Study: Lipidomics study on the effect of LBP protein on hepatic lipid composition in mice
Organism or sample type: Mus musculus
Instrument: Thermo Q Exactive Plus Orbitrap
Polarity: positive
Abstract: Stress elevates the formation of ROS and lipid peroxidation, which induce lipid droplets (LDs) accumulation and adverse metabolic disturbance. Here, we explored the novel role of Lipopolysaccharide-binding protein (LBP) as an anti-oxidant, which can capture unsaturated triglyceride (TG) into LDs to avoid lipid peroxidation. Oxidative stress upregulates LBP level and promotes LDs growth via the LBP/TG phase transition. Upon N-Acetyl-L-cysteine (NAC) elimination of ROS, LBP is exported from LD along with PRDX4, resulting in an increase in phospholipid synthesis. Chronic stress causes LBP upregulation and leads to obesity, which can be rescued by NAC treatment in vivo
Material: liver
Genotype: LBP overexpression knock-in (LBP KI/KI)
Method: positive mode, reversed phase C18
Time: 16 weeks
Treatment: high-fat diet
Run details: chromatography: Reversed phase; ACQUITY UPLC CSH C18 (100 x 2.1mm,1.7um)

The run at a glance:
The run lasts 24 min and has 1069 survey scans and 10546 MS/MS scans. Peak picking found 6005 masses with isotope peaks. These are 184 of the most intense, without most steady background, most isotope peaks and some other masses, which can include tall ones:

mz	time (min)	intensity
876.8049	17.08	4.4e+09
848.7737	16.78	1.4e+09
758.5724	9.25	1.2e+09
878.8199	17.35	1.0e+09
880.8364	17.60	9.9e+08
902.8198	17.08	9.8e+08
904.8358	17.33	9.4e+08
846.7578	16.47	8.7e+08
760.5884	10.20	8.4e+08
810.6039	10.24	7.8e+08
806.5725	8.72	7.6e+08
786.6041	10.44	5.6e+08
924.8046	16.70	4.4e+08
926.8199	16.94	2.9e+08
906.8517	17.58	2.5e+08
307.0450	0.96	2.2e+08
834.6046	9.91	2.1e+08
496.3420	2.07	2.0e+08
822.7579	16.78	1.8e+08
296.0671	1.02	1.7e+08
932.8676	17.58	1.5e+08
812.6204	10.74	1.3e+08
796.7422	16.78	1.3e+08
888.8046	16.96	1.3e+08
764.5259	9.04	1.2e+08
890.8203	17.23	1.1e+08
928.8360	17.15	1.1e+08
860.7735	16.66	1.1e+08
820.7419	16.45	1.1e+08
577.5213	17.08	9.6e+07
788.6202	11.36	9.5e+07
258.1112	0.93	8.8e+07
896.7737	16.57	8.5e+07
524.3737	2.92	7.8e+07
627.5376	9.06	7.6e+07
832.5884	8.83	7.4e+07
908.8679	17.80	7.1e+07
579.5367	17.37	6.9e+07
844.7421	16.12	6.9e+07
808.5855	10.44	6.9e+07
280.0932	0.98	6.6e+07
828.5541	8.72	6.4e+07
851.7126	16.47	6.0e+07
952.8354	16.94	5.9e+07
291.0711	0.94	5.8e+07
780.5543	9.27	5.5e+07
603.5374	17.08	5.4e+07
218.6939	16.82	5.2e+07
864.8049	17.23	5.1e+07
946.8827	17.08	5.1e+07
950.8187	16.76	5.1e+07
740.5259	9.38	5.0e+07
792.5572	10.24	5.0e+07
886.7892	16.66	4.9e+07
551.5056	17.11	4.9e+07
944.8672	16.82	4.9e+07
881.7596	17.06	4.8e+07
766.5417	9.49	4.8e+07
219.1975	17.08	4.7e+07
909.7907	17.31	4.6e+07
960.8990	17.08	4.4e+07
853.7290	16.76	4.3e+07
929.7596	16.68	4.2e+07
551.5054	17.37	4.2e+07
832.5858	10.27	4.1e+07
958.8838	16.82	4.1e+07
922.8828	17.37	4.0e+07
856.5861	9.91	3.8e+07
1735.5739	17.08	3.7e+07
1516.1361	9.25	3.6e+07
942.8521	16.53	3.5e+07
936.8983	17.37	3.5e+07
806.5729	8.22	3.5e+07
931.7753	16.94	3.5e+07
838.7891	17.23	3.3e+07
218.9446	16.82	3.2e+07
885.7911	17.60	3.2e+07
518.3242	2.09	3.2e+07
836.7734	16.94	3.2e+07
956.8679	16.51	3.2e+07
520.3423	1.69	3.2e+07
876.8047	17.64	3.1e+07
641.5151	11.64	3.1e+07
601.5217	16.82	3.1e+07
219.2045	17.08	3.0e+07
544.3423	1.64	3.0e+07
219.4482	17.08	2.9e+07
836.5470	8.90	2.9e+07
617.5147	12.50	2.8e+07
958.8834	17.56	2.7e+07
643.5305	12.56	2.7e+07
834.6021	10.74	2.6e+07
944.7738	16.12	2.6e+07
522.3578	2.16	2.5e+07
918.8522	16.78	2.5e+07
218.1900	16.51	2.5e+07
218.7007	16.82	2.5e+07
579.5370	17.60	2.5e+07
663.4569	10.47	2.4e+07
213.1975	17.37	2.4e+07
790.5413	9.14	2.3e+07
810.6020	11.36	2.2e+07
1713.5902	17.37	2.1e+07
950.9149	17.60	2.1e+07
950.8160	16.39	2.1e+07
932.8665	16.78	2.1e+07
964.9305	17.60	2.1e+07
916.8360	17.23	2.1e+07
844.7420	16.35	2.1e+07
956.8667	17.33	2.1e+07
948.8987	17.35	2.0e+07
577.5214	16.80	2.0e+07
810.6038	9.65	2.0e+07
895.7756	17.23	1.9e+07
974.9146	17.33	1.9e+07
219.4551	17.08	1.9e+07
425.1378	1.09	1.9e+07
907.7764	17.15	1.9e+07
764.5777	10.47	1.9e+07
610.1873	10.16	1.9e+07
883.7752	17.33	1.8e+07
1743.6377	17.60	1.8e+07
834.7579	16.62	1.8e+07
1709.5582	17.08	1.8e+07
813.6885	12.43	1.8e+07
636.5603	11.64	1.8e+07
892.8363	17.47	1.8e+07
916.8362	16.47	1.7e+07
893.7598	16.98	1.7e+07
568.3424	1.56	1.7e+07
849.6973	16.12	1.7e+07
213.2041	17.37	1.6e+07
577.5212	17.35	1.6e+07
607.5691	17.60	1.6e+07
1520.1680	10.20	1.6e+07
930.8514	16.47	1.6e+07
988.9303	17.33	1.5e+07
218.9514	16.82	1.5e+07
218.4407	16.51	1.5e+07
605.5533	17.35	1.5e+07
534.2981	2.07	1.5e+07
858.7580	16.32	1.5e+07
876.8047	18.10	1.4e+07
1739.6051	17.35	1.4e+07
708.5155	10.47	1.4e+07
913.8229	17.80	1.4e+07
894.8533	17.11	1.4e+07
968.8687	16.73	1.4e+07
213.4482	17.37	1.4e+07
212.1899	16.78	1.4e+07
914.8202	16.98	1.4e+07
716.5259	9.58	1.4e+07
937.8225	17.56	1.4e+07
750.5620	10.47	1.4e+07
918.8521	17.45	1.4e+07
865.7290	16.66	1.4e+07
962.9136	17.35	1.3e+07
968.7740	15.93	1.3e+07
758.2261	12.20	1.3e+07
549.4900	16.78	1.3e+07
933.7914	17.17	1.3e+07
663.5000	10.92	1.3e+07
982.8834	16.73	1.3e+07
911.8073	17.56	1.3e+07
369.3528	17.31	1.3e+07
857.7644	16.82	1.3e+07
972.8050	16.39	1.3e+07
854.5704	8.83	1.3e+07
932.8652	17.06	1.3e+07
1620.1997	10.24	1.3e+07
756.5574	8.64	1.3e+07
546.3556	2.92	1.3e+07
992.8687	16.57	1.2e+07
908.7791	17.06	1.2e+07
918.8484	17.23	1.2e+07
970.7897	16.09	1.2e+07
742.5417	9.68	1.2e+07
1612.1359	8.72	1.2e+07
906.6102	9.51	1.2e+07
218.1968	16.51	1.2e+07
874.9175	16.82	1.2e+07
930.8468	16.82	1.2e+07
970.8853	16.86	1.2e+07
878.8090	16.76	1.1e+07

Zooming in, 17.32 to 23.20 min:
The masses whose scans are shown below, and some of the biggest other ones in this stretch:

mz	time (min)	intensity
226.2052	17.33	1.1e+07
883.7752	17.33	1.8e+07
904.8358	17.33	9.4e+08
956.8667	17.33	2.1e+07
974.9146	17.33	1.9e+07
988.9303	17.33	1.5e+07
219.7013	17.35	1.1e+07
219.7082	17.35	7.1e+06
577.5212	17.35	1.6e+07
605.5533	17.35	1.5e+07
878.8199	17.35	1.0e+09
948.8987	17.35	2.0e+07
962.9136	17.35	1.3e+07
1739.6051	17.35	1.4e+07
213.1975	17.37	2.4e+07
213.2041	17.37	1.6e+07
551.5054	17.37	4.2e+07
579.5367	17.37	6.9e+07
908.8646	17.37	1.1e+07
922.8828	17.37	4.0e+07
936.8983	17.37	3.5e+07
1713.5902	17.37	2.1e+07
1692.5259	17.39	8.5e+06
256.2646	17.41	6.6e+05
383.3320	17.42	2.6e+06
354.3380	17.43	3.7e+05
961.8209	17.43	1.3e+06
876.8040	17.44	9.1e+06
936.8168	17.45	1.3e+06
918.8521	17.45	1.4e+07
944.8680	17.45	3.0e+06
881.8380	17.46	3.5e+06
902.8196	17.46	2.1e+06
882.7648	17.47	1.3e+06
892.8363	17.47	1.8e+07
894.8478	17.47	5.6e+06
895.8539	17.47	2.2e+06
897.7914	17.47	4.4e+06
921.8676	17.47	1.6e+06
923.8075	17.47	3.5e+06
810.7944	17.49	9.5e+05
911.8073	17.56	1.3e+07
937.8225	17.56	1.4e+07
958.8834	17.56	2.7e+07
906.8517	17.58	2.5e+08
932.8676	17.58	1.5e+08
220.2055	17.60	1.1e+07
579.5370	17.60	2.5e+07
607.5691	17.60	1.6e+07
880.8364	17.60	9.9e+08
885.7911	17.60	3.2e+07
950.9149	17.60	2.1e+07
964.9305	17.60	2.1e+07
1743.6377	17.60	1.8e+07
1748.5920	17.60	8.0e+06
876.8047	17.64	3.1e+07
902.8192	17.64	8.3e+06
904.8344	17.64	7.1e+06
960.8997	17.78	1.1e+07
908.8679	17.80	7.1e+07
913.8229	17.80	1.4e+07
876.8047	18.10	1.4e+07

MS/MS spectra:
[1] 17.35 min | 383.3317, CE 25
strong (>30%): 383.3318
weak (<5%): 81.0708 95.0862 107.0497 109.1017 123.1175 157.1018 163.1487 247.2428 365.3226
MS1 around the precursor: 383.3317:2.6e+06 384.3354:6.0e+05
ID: Ion formula C27H43O+; adduct and structure open. Confidence 1.00. Class: Steroids and steroid derivatives.
Assigned peaks: 81.0708 C6H9+; 95.0862 C7H11+; 107.0497 C7H7O+; 109.1017 C8H13+; 123.1175 C9H15+; 157.1018 C12H13+; 163.1487 C12H19+; 365.3226 C27H41+ loss of H2O; 383.3318 C27H43O+ precursor

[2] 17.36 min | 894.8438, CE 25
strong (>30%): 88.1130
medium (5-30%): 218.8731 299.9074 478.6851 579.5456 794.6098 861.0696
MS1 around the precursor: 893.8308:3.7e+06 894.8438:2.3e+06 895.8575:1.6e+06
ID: Ion formula C56H110NO6+; adduct and structure open. What was isolated is the M+2 isotope of that ion.

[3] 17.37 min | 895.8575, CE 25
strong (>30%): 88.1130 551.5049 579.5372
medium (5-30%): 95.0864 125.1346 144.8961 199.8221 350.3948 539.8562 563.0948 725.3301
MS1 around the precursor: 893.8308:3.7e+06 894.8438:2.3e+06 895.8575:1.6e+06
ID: Ion formula probably C56H112NO6+. What was isolated is the M+1 isotope of that ion. Confidence 0.83.

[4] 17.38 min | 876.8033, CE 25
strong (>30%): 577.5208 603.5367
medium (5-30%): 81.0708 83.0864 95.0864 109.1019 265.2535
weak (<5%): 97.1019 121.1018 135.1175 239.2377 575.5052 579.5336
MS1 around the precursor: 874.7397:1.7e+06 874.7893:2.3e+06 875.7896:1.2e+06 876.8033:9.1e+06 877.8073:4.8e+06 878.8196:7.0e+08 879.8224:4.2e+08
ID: triacylglycerol; TG 52:2; C55H102O6; [M+NH4]+.
Assigned peaks: 81.0708 C6H9+; 83.0864 C6H11+; 95.0864 C7H11+; 97.1019 C7H13+; 109.1019 C8H13+

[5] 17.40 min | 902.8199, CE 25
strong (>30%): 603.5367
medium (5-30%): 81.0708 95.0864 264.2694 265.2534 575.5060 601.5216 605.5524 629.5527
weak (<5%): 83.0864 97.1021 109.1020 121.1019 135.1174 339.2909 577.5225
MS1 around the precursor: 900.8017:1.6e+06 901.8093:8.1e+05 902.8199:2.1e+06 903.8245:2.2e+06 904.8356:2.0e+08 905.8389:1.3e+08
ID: [M+NH4]+ of TG 54:3, C57H104O6 (rule-based lipid annotation).
Assigned peaks: 81.0708 C6H9+; 83.0864 C6H11+; 95.0864 C7H11+; 97.1021 C7H13+; 109.1020 C8H13+; 121.1019 C9H13+; 135.1174 C10H15+; 575.5060 C37H67O4+; 577.5225 C37H69O4+; 601.5216 C39H69O4+

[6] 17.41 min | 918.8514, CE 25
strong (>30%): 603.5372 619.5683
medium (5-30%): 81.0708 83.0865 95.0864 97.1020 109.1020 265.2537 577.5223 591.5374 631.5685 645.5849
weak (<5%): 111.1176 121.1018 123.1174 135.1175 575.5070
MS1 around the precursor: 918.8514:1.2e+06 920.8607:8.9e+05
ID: [M+NH4]+ of TG 55:2, C58H108O6 (rule-based lipid annotation). Only the total of carbons and double bonds is known.
Assigned peaks: 81.0708 C6H9+; 83.0865 C6H11+; 95.0864 C7H11+; 97.1020 C7H13+; 109.1020 C8H13+; 135.1175 C10H15+; 577.5223 C37H69O4+; 591.5374 C38H71O4+; 645.5849 C42H77O4+

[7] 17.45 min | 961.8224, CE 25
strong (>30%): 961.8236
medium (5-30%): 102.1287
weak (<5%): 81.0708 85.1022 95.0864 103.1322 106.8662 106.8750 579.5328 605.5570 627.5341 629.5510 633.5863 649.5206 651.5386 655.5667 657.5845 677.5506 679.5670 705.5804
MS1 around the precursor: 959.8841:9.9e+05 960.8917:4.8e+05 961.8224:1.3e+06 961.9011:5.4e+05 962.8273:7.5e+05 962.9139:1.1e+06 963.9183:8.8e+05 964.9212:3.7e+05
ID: Ion formula C61H110NaO6+; adduct and structure open. Another ion of the same compound would help confirm this.

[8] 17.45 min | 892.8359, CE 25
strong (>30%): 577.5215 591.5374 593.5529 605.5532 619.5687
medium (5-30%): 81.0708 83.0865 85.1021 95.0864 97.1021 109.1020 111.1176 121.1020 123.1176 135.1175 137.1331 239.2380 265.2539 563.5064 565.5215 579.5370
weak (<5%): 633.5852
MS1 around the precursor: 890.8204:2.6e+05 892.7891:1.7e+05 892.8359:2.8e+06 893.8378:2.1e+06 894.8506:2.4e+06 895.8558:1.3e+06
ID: Level 3: TG 53:1 | C56H106O6 | [M+NH4]+.
Assigned peaks: 81.0708 C6H9+; 83.0865 C6H11+; 85.1021 C6H13+; 95.0864 C7H11+; 97.1021 C7H13+; 109.1020 C8H13+; 111.1176 C8H15+; 121.1020 C9H13+; 123.1176 C9H15+; 135.1175 C10H15+; 137.1331 C10H17+; 239.2380 C16H31O+; 265.2539 C18H33O+; 563.5064 C36H67O4+; 565.5215 C36H69O4+; 577.5215 C37H69O4+; 591.5374 C38H71O4+; 593.5529 C38H73O4+; 605.5532 C39H73O4+; 619.5687 C40H75O4+; 633.5852 C41H77O4+

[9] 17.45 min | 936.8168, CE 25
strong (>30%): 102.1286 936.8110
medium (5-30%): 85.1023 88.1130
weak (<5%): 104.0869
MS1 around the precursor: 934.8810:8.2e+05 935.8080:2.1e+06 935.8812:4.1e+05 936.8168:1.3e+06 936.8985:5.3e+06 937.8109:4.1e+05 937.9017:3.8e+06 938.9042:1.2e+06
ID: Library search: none. No formula scored well. Low-mass fragments fit 102.1286 C6H16N+, 88.1130 C5H14N+, 85.1023 C6H13+. The spectrum may be mixed.

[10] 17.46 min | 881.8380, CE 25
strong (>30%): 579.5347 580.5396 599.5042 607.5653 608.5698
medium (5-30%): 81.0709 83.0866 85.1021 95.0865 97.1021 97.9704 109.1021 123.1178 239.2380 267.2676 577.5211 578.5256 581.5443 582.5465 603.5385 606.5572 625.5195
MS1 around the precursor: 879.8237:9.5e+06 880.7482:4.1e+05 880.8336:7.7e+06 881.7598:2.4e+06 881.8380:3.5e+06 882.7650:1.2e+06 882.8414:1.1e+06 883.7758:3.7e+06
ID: Ion formula probably C55H110NO6+. What was isolated is the M+1 isotope of that ion.

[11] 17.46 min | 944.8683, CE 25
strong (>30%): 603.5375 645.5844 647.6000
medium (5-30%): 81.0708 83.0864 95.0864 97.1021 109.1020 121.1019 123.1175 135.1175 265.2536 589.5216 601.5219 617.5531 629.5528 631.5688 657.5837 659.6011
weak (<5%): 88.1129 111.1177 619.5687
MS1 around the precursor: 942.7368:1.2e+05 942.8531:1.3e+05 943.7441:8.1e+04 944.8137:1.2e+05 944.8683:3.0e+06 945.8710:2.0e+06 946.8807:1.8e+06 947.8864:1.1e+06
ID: triacylglycerol; TG 57:3; C60H110O6; [M+NH4]+.
Assigned peaks: 81.0708 C6H9+; 83.0864 C6H11+; 88.1129 C5H14N+; 95.0864 C7H11+; 97.1021 C7H13+; 109.1020 C8H13+; 111.1177 C8H15+; 121.1019 C9H13+; 123.1175 C9H15+; 135.1175 C10H15+; 589.5216 C38H69O4+; 601.5219 C39H69O4+; 603.5375 C39H71O4+; 617.5531 C40H73O4+; 631.5688 C41H75O4+; 645.5844 C42H77O4+; 659.6011 C43H79O4+

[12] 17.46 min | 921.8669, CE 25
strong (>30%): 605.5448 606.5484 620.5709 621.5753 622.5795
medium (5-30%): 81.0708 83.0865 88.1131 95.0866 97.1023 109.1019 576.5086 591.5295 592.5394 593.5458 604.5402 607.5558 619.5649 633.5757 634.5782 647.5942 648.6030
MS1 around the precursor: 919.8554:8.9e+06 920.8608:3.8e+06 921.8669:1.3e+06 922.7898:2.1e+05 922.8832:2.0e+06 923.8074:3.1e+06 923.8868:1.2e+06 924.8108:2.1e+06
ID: Ion formula C57H113N2O6+; adduct and structure open. Another ion of the same compound would help confirm this. Confidence 0.96.
Assigned peaks: 81.0708 C6H9+; 83.0865 C6H11+; 88.1131 C5H14N+; 95.0866 C7H11+; 97.1023 C7H13+; 109.1019 C8H13+; 591.5295 C37H69NO4+•; 605.5448 C38H71NO4+•; 606.5484 C38H72NO4+; 619.5649 C35H75N2O6+; 622.5795 C39H76NO4+; 633.5757 C40H75NO4+•

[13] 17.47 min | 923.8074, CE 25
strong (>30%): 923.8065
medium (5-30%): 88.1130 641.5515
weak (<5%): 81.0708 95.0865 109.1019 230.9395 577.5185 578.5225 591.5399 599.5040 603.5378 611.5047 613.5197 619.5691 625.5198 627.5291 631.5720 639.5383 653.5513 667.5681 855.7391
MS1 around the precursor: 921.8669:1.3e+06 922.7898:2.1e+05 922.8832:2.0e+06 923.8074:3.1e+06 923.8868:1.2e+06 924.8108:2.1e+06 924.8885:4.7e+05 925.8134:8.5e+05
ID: Comes out with scan 6, and together they fit one molecule, C58H108O6, as [M+NH4]+ there and [M+Na]+ here. That would make the ion C58H108NaO6+.
Assigned peaks: 81.0708 C6H9+; 95.0865 C7H11+; 109.1019 C8H13+; 591.5399 C38H71O4+; 599.5040 C37H68NaO4+; 611.5047 C38H68NaO4+; 613.5197 C38H70NaO4+; 625.5198 C39H70NaO4+; 631.5720 C41H75O4+; 639.5383 C40H72NaO4+; 641.5515 C40H74NaO4+; 653.5513 C41H74NaO4+; 667.5681 C42H76NaO4+; 923.8065 C58H108NaO6+ precursor

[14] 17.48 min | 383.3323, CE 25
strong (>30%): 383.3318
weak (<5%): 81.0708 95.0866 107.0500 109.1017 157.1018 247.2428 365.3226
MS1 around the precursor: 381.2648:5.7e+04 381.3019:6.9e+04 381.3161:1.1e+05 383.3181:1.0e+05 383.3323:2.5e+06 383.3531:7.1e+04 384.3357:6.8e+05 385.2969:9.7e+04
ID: Ion formula C27H43O+; adduct and structure open. Confidence 1.00. Class: Steroids and steroid derivatives.
Assigned peaks: 81.0708 C6H9+; 95.0866 C7H11+; 107.0500 C7H7O+; 109.1017 C8H13+; 157.1018 C12H13+; 365.3226 C27H41+ loss of H2O; 383.3318 C27H43O+ precursor

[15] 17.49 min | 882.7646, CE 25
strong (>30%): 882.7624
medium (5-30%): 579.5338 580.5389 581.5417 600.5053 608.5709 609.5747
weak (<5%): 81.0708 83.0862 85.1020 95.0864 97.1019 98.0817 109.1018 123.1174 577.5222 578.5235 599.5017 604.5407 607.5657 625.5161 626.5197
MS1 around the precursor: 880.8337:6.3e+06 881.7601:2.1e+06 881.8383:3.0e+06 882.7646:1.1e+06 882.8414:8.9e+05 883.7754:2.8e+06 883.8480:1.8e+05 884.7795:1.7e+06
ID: Ion formula C55H102NaO6+; adduct and structure open. What was isolated is the M+1 isotope of that ion.

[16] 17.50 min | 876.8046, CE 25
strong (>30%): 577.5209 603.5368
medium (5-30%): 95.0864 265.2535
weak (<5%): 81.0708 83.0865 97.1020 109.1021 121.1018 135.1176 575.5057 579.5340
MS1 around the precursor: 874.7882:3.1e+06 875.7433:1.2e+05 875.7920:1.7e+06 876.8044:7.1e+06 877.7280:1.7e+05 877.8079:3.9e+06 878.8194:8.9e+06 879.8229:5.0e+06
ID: Level 3: TG 52:2 | C55H102O6 | [M+NH4]+.
Assigned peaks: 81.0708 C6H9+; 83.0865 C6H11+; 95.0864 C7H11+; 109.1021 C8H13+

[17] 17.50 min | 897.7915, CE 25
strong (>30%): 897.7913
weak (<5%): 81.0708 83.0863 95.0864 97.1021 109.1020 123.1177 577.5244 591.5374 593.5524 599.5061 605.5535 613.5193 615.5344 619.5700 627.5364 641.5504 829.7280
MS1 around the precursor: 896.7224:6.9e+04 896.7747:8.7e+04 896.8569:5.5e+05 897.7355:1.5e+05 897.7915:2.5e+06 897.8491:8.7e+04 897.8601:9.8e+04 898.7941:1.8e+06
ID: Comes out with scan 8, and together they fit one molecule, C56H106O6, as [M+NH4]+ there and [M+Na]+ here. That would make the ion C56H106NaO6+.
Assigned peaks: 81.0708 C6H9+; 83.0863 C6H11+; 95.0864 C7H11+; 97.1021 C7H13+; 109.1020 C8H13+; 123.1177 C9H15+; 577.5244 C37H69O4+; 593.5524 C36H74NaO4+; 599.5061 C37H68NaO4+; 613.5193 C38H70NaO4+; 627.5364 C39H72NaO4+; 897.7913 C56H106NaO6+ precursor

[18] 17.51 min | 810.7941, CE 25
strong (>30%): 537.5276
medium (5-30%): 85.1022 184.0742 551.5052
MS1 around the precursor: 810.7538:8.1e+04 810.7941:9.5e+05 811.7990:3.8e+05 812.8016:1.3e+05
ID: Ion formula probably C51H104NO5+.
Assigned peaks: 85.1022 C6H13+; 537.5276 C35H69O3+

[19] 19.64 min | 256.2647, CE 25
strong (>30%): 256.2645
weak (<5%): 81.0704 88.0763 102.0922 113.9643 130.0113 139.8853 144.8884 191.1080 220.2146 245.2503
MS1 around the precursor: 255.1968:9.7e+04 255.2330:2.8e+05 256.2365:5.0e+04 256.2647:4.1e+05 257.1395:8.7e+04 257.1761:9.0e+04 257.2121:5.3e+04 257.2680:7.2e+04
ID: Ion formula C16H34NO+; adduct and structure open.

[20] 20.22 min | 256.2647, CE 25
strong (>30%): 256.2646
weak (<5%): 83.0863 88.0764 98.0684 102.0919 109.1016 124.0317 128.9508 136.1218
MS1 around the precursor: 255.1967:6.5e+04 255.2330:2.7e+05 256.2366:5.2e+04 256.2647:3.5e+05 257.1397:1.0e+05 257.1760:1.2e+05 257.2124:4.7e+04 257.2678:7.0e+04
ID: C16H34NO+; most likely C16H33NO as [M+H]+. No structure assigned. Confidence 0.70.
Chance of each structure for C16H33NO [M+H]+: Palmitamide, CCCCCCCCCCCCCCCC(N)=O, p=0.29; not listed, p=0.71
Assigned peaks: 83.0863 C6H11+ loss of C10H23NO; 88.0764 C4H10NO+ loss of C12H24; 102.0919 C5H12NO+ loss of C11H22; 109.1016 C8H13+; 256.2646 C16H34NO+ precursor

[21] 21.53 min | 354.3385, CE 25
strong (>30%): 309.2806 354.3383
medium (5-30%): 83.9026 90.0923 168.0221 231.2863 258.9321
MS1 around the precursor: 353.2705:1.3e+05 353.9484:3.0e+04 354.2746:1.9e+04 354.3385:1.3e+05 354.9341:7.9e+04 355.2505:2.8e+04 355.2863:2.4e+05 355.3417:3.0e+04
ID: C22H44NO2+; most likely C22H43NO2 as [M+H]+. No structure assigned. Confidence 0.91. Class: Fatty Acyls.
Chance of each structure for C22H43NO2 [M+H]+: 2-(dimethylamino)ethyl (Z)-octadec-9-enoate, CCCCCCCCC=CCCCCCCCC(=O)OCCN(C)C, p=0.12; 1-(dimethylamino)ethyl (Z)-octadec-9-enoate, CCCCCCCCC=CCCCCCCCC(=O)OC(C)N(C)C, p=0.12; not listed, p=0.76
Assigned peaks: 90.0923 C4H12NO+; 309.2806 C20H37O2+ loss of C2H7N; 354.3383 C22H44NO2+ precursor

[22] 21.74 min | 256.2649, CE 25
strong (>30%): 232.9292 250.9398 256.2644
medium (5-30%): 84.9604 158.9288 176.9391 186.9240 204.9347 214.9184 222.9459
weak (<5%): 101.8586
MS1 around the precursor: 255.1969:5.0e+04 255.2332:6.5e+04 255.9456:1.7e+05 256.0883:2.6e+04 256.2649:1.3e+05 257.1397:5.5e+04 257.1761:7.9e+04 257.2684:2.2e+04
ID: Likely inorganic or metal-containing ion. Confidence 0.80. The spectrum may be mixed.

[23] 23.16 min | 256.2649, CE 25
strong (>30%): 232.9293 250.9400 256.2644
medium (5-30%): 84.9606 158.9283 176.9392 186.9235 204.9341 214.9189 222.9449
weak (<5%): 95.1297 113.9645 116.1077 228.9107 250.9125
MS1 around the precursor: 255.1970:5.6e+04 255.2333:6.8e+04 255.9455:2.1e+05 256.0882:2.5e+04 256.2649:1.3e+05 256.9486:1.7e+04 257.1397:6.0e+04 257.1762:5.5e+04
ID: Likely inorganic or metal-containing ion. Confidence 0.80. The spectrum may be mixed.

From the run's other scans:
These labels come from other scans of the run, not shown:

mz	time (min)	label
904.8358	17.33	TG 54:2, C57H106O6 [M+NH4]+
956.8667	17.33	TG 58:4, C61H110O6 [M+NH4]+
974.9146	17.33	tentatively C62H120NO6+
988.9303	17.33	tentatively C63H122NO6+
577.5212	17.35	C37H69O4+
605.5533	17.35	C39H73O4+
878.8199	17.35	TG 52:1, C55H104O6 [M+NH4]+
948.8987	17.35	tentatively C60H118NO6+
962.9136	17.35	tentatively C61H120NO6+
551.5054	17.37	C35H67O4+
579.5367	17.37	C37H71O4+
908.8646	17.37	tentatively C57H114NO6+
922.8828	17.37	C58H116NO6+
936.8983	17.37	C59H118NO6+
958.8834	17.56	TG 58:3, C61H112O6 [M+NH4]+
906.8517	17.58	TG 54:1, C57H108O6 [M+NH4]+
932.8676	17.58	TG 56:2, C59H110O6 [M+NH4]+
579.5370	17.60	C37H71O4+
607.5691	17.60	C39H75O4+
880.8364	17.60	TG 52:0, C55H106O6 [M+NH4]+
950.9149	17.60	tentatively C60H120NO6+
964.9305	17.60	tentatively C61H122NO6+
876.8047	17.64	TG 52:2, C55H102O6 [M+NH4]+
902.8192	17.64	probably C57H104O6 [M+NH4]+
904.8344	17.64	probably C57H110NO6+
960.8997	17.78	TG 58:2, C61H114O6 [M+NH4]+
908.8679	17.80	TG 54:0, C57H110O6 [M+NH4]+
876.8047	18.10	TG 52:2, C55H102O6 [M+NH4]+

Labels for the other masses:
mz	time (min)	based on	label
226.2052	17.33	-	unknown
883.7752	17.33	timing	probably [M+Na]+ of the molecule that gives 878.8199 (TG 52:1)
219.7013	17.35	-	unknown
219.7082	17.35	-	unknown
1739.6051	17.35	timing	probably [2M+NH4]+ of the molecule that gives 878.8199 (TG 52:1)
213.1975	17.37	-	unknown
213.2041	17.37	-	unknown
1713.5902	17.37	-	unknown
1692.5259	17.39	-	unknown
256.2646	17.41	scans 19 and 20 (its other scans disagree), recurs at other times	probably C16H33NO [M+H]+ (perhaps background, or a peak's tail)
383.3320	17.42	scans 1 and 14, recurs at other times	C27H43O+ (perhaps background, or a peak's tail)
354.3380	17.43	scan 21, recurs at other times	probably C22H43NO2 [M+H]+ (perhaps background, or a peak's tail)
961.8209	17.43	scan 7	probably C61H110NaO6+
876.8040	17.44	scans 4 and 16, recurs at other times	TG 52:2, C55H102O6 [M+NH4]+ (perhaps background, or a peak's tail)
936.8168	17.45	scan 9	unknown
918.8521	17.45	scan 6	TG 55:2, C58H108O6 [M+NH4]+
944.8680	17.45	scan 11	TG 57:3, C60H110O6 [M+NH4]+
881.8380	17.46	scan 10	perhaps an isotope peak of C55H110NO6+
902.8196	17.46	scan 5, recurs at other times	TG 54:3, C57H104O6 [M+NH4]+ (perhaps background, or a peak's tail)
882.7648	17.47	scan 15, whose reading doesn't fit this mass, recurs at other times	unknown (perhaps background, or a peak's tail)
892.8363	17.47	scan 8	TG 53:1, C56H106O6 [M+NH4]+
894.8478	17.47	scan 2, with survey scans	probably an isotope peak of 892.8363
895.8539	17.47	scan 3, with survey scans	probably an isotope peak of 892.8363
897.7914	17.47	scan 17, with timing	probably [M+Na]+ of the molecule that gives 892.8363 (TG 53:1)
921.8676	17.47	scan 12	probably C57H113N2O6+
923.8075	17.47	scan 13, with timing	probably [M+Na]+ of the molecule that gives 918.8521 (TG 55:2)
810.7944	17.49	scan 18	tentatively C51H104NO5+
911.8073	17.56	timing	probably [M+Na]+ of the molecule that gives 906.8517 (TG 54:1)
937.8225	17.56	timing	probably [M+Na]+ of the molecule that gives 932.8676 (TG 56:2)
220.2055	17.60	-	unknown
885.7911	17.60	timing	probably [M+Na]+ of the molecule that gives 880.8364 (TG 52:0)
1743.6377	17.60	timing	probably [2M+NH4]+ of the molecule that gives 880.8364 (TG 52:0)
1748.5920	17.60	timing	probably [2M+Na]+ of the molecule that gives 880.8364 (TG 52:0)
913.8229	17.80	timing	probably [M+Na]+ of the molecule that gives 908.8679 (TG 54:0)

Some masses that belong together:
- At 17.35 min, 3 masses probably come from one molecule, TG 52:1 (C55H104O6): 878.8199 [M+NH4]+, 883.7752 [M+Na]+ and 1739.6051 [2M+NH4]+.
- At 17.45 min, 2 masses probably come from one molecule, TG 55:2 (C58H108O6): 918.8521 [M+NH4]+ and 923.8075 [M+Na]+.
- At 17.47 min, 2 masses probably come from one molecule, TG 53:1 (C56H106O6): 892.8363 [M+NH4]+ and 897.7914 [M+Na]+.
- At 17.58 min, 2 masses probably come from one molecule, TG 54:1 (C57H108O6): 906.8517 [M+NH4]+ and 911.8073 [M+Na]+.
- At 17.58 min, 2 masses probably come from one molecule, TG 56:2 (C59H110O6): 932.8676 [M+NH4]+ and 937.8225 [M+Na]+.
- At 17.60 min, 4 masses probably come from one molecule, TG 52:0 (C55H106O6): 880.8364 [M+NH4]+, 885.7911 [M+Na]+, 1748.5920 [2M+Na]+ and 1743.6377 [2M+NH4]+.
- At 17.80 min, 2 masses probably come from one molecule, TG 54:0 (C57H110O6): 908.8679 [M+NH4]+ and 913.8229 [M+Na]+.